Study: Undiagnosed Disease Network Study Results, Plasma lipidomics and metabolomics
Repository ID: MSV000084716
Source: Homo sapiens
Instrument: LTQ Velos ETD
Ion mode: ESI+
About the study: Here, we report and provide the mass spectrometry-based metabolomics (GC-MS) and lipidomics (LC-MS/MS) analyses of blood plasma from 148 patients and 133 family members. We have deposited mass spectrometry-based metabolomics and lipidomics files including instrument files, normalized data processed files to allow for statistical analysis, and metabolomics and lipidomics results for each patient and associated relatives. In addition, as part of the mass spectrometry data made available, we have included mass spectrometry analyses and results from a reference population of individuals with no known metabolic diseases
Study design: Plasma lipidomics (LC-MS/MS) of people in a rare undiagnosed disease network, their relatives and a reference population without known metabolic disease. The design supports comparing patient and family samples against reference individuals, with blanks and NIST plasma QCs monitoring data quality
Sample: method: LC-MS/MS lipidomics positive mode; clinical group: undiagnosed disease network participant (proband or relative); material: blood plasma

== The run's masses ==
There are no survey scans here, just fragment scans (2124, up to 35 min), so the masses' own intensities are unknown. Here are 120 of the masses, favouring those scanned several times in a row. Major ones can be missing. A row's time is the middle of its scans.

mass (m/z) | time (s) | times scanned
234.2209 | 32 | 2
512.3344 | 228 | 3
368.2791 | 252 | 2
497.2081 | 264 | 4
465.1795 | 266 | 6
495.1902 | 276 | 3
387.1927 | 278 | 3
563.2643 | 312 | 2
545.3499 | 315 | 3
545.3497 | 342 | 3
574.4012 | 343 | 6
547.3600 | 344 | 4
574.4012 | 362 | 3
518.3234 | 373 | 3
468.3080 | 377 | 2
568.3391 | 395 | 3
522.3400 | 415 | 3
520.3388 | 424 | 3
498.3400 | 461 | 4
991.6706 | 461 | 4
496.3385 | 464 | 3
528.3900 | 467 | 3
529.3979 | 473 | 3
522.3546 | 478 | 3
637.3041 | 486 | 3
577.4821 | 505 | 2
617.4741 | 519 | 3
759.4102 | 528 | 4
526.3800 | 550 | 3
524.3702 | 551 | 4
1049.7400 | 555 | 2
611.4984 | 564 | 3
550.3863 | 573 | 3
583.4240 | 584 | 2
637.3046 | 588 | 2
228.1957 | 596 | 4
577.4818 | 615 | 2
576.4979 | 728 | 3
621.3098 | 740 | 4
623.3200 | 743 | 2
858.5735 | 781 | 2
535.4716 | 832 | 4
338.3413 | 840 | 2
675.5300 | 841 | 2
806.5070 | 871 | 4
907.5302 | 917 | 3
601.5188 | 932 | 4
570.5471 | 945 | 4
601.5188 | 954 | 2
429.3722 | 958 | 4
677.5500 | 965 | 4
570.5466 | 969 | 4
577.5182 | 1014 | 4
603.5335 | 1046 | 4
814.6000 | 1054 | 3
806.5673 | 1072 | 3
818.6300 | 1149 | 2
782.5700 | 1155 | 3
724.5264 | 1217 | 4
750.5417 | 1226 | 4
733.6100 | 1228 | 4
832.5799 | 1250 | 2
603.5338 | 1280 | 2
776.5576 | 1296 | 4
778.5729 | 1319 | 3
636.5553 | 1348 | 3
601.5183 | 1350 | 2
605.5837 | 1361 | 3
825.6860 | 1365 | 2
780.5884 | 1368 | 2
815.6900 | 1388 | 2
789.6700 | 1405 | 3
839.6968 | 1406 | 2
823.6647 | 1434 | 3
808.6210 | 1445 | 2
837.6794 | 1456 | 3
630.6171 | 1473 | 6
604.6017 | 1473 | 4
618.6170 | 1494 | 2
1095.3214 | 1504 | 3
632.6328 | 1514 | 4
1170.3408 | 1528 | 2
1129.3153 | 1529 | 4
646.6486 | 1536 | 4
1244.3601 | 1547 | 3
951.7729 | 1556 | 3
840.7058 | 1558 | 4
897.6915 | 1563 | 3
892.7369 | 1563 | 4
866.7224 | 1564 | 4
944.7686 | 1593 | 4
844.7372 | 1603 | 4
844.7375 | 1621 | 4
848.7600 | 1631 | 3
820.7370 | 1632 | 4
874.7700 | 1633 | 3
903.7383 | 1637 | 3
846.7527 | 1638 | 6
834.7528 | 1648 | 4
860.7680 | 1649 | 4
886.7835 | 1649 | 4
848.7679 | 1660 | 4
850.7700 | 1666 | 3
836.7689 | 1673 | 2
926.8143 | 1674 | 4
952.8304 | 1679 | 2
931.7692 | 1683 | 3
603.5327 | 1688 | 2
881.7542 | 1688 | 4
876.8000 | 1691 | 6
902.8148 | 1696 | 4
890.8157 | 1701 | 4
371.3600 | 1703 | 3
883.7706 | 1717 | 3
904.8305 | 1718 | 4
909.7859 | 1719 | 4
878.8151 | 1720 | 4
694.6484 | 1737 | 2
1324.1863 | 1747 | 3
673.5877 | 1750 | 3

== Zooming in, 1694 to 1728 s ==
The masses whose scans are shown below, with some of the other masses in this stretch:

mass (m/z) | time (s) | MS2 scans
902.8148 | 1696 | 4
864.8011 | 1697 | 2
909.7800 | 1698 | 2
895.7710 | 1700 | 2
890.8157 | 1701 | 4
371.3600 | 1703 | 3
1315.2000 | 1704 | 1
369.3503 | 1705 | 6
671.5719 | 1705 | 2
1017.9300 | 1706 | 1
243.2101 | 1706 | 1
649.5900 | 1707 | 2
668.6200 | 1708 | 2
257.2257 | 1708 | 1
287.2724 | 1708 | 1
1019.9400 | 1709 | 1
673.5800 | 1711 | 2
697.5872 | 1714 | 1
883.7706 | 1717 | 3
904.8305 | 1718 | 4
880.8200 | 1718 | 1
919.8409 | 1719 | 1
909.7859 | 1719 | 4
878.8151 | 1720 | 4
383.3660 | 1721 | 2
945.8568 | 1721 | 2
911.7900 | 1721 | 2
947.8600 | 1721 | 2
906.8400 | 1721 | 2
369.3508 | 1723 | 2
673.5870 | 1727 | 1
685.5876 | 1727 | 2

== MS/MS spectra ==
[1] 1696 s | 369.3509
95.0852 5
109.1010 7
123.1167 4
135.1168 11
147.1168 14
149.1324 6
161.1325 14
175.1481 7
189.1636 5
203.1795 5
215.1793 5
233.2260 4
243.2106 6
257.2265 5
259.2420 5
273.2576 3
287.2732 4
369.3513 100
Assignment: The ion is C27H45+. (p = 1.00) Likely class: Steroids and steroid derivatives.

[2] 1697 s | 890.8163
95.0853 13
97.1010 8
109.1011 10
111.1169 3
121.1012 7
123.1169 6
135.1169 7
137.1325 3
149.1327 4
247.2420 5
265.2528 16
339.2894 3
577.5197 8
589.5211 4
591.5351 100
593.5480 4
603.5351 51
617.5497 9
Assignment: triacylglycerol; TG 53:2; C56H104O6; [M+NH4]+.

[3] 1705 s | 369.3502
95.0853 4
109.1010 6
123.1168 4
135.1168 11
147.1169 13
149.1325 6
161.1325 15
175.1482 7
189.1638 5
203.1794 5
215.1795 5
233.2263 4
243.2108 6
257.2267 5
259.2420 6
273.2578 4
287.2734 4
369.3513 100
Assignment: The ion is C27H45+. (p = 1.00) Likely class: Steroids and steroid derivatives.

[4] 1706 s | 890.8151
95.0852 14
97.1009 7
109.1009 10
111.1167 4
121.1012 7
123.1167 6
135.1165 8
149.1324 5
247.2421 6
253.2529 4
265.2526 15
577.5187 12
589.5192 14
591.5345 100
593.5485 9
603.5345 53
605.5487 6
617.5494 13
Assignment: triacylglycerol; TG 53:2; C56H104O6; [M+NH4]+.

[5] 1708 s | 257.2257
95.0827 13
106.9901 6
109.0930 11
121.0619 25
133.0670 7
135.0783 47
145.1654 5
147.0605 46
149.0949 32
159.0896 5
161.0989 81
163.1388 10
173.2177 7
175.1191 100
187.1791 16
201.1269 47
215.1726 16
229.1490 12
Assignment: The ion is C19H29+. A better scan would help confirm this. Much of the strong signal is not assigned to this ion.

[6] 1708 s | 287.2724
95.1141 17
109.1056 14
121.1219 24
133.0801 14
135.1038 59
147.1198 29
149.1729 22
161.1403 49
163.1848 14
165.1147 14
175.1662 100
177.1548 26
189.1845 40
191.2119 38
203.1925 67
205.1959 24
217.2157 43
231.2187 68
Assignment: The ion is C21H35+. A better scan would help confirm this. Much of the strong signal is not assigned to this ion.

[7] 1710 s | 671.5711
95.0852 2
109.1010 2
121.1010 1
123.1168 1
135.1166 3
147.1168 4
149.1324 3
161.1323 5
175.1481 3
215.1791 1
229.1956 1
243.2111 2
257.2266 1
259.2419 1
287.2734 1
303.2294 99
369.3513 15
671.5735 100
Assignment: [M+Na]+ of C45H76O2. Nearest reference: CE 18:2; the fit is partial.

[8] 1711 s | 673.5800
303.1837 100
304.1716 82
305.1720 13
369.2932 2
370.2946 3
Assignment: Ion formula probably C45H76NaO2+. What was isolated is the M+2 isotope of that ion.

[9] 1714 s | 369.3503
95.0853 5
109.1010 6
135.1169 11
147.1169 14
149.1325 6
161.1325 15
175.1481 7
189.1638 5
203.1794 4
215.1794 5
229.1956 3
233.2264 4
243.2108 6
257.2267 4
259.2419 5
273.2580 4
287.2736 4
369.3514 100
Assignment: The ion is C27H45+. (p = 1.00) Likely class: Steroids and steroid derivatives.

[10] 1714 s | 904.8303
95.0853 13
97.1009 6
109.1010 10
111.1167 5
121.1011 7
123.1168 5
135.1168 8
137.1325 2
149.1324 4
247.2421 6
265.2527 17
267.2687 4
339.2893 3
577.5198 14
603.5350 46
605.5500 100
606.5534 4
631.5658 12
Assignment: Lipid: TG 54:2 (C57H106O6, [M+NH4]+).

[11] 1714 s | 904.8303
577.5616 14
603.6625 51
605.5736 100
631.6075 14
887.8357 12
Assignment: The ion is C57H110NO6+. (p = 0.98) Likely class: Glycerolipids. A better scan would help confirm this.

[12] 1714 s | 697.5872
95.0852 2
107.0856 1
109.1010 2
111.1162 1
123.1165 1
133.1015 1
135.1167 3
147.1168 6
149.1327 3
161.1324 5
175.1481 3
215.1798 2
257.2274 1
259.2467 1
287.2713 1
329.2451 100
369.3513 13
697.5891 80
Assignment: Likely formula C47H78O2 ([M+Na]+, ion C47H78NaO2+). (p = 0.95)

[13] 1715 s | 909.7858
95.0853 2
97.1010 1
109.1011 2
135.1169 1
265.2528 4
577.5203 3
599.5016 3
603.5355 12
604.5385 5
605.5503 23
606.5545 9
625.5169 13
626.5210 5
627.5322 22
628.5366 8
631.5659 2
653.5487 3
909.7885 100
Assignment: Comes out with scan 10, and the two masses fit one molecule, C57H106O6, as [M+NH4]+ there and [M+Na]+ here. The ion is then C57H106NaO6+.

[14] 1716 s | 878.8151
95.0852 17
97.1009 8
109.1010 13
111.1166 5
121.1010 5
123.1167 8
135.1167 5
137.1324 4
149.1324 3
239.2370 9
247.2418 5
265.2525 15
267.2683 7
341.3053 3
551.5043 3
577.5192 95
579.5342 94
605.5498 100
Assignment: Level 3: TG 52:1 | C55H104O6 | [M+NH4]+. Sum composition; the individual chains are not resolved.

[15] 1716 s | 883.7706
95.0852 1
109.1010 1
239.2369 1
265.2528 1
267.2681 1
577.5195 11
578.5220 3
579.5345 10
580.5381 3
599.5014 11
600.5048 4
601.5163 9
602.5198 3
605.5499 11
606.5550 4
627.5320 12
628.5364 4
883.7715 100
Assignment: Appears at about the same time as scan 14, and the two masses fit one molecule, C55H104O6, as [M+NH4]+ there and [M+Na]+ here. So this ion is probably C55H104NaO6+.

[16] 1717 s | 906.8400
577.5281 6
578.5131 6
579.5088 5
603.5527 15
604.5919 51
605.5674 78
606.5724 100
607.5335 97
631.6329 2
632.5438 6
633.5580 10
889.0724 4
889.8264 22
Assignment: Ion formula probably C57H110NO6+. What was isolated is the M+2 isotope of that ion.

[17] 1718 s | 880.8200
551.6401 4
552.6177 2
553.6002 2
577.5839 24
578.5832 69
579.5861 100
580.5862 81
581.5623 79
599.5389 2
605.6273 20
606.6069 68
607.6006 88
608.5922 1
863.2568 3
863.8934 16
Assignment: Ion formula probably C55H108NO6+. What was isolated is the M+2 isotope of that ion.

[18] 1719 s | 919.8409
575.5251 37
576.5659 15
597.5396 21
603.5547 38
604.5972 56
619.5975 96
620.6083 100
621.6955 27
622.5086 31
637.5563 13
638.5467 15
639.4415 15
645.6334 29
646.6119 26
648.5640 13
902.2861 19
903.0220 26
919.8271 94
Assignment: Ion formula probably C57H111N2O6+. This ion alone may not settle the call.

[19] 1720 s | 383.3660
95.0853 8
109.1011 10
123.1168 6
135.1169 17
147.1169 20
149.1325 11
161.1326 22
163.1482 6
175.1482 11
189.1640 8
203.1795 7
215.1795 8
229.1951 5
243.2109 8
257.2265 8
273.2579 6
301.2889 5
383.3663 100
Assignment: The ion is C28H47+. (p = 1.00)

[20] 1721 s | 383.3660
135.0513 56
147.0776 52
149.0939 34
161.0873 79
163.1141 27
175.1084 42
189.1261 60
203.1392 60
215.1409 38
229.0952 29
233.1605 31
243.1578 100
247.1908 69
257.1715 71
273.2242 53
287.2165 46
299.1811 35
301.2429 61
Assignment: The ion is C28H47+. A better scan would help confirm this. Much of the strong signal is not assigned to this ion.

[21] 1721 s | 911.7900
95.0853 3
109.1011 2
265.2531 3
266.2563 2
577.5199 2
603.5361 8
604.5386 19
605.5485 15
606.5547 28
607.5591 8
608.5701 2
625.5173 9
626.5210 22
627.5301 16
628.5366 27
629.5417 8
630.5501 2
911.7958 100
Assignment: Ion formula probably C57H106NaO6+.

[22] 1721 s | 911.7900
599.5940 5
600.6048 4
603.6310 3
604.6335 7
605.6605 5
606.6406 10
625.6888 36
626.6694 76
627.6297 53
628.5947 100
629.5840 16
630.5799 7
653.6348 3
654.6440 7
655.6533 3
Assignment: Ion formula probably C57H106NaO6+. What was isolated is the M+2 isotope of that ion. (p = 0.73)

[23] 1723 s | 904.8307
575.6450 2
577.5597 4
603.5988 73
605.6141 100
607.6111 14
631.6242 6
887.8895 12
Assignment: Ion formula probably C57H110NO6+. A better scan would help confirm this.

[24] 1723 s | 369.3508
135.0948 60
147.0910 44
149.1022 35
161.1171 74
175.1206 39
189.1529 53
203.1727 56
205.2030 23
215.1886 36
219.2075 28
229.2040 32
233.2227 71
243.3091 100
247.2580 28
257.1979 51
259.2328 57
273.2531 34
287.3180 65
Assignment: Ion formula probably C27H45+. A better scan would help confirm this. Much of the strong signal is not assigned to this ion.

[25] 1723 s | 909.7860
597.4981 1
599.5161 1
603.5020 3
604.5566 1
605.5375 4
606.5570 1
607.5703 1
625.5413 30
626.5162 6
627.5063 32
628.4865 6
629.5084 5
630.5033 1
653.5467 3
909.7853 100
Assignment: Appears at about the same time as scan 10, and together they fit one molecule, C57H106O6, as [M+NH4]+ there and [M+Na]+ here. That would make the ion C57H106NaO6+.

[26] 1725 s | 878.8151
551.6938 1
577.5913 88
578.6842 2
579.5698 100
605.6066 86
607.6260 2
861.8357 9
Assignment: Ion formula probably C55H108NO6+.

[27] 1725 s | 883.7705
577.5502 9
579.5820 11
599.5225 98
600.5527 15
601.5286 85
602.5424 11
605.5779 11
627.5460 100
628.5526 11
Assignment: Elutes with scan 14, and together they fit one molecule, C55H104O6, as [M+NH4]+ there and [M+Na]+ here. The ion is then C55H104NaO6+.

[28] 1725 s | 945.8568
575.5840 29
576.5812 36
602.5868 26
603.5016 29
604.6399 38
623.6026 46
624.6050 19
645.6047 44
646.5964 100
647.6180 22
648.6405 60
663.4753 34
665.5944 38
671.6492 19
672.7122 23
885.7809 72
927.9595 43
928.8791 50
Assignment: Ion formula probably C59H113N2O6+. This ion alone may not settle the call. (p = 0.74)

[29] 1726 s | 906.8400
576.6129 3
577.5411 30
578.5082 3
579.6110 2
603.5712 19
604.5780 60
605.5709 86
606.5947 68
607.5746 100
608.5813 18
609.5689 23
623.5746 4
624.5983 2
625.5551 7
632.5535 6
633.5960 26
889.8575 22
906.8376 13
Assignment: Ion formula probably C57H110NO6+. What was isolated is the M+2 isotope of that ion.

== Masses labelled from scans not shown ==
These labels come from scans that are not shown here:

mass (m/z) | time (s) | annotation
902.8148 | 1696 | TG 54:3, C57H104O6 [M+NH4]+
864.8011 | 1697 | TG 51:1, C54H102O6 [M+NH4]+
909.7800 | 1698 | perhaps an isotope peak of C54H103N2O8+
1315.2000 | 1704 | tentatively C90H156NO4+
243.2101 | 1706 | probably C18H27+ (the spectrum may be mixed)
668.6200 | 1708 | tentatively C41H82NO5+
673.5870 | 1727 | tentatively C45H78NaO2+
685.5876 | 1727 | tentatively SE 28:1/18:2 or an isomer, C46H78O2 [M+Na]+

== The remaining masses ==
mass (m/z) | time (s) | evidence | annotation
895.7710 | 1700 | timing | probably [M+Na]+ of the molecule that gives 890.8157 (TG 53:2)
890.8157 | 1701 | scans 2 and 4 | TG 53:2, C56H104O6 [M+NH4]+
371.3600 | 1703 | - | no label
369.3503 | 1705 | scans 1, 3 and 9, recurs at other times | C27H45+ (perhaps background, or a peak's tail)
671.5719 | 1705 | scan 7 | tentatively CE 18:2 or an isomer, C45H76O2 [M+Na]+
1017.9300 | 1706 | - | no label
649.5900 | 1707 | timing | probably [M+H]+ of the molecule that gives 671.5719 (tentatively CE 18:2 or an isomer)
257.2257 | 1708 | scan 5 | probably C19H29+ (the spectrum may be mixed)
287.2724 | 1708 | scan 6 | probably C21H35+ (the spectrum may be mixed)
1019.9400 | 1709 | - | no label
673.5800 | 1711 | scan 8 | perhaps an isotope peak of C45H76NaO2+
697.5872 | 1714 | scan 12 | probably C47H78O2 [M+Na]+
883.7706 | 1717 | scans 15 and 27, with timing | probably [M+Na]+ of the molecule that gives 878.8151 (TG 52:1)
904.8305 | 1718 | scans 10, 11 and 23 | TG 54:2, C57H106O6 [M+NH4]+
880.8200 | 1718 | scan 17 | perhaps an isotope peak of C55H108NO6+
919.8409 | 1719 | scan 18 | tentatively C57H111N2O6+
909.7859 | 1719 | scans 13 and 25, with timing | probably [M+Na]+ of the molecule that gives 904.8305 (TG 54:2)
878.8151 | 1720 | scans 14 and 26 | TG 52:1, C55H104O6 [M+NH4]+
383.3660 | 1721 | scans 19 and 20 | C28H47+
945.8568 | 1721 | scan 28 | tentatively C59H113N2O6+
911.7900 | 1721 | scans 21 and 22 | perhaps an isotope peak of C57H106NaO6+
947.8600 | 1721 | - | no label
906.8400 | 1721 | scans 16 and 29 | perhaps an isotope peak of C57H110NO6+
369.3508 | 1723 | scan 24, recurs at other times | tentatively C27H45+ (the spectrum may be mixed) (perhaps background, or a peak's tail)

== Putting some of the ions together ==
- At 1701 s, 2 masses probably come from one molecule, TG 53:2 (C56H104O6): 890.8157 [M+NH4]+ and 895.7710 [M+Na]+.
- At 1705 s, 2 masses probably come from one molecule, tentatively CE 18:2 or an isomer (C45H76O2): 671.5719 [M+Na]+ and 649.5900 [M+H]+.
- At 1718 s, 2 masses probably come from one molecule, TG 54:2 (C57H106O6): 904.8305 [M+NH4]+ and 909.7859 [M+Na]+.
- At 1720 s, 2 masses probably come from one molecule, TG 52:1 (C55H104O6): 878.8151 [M+NH4]+ and 883.7706 [M+Na]+.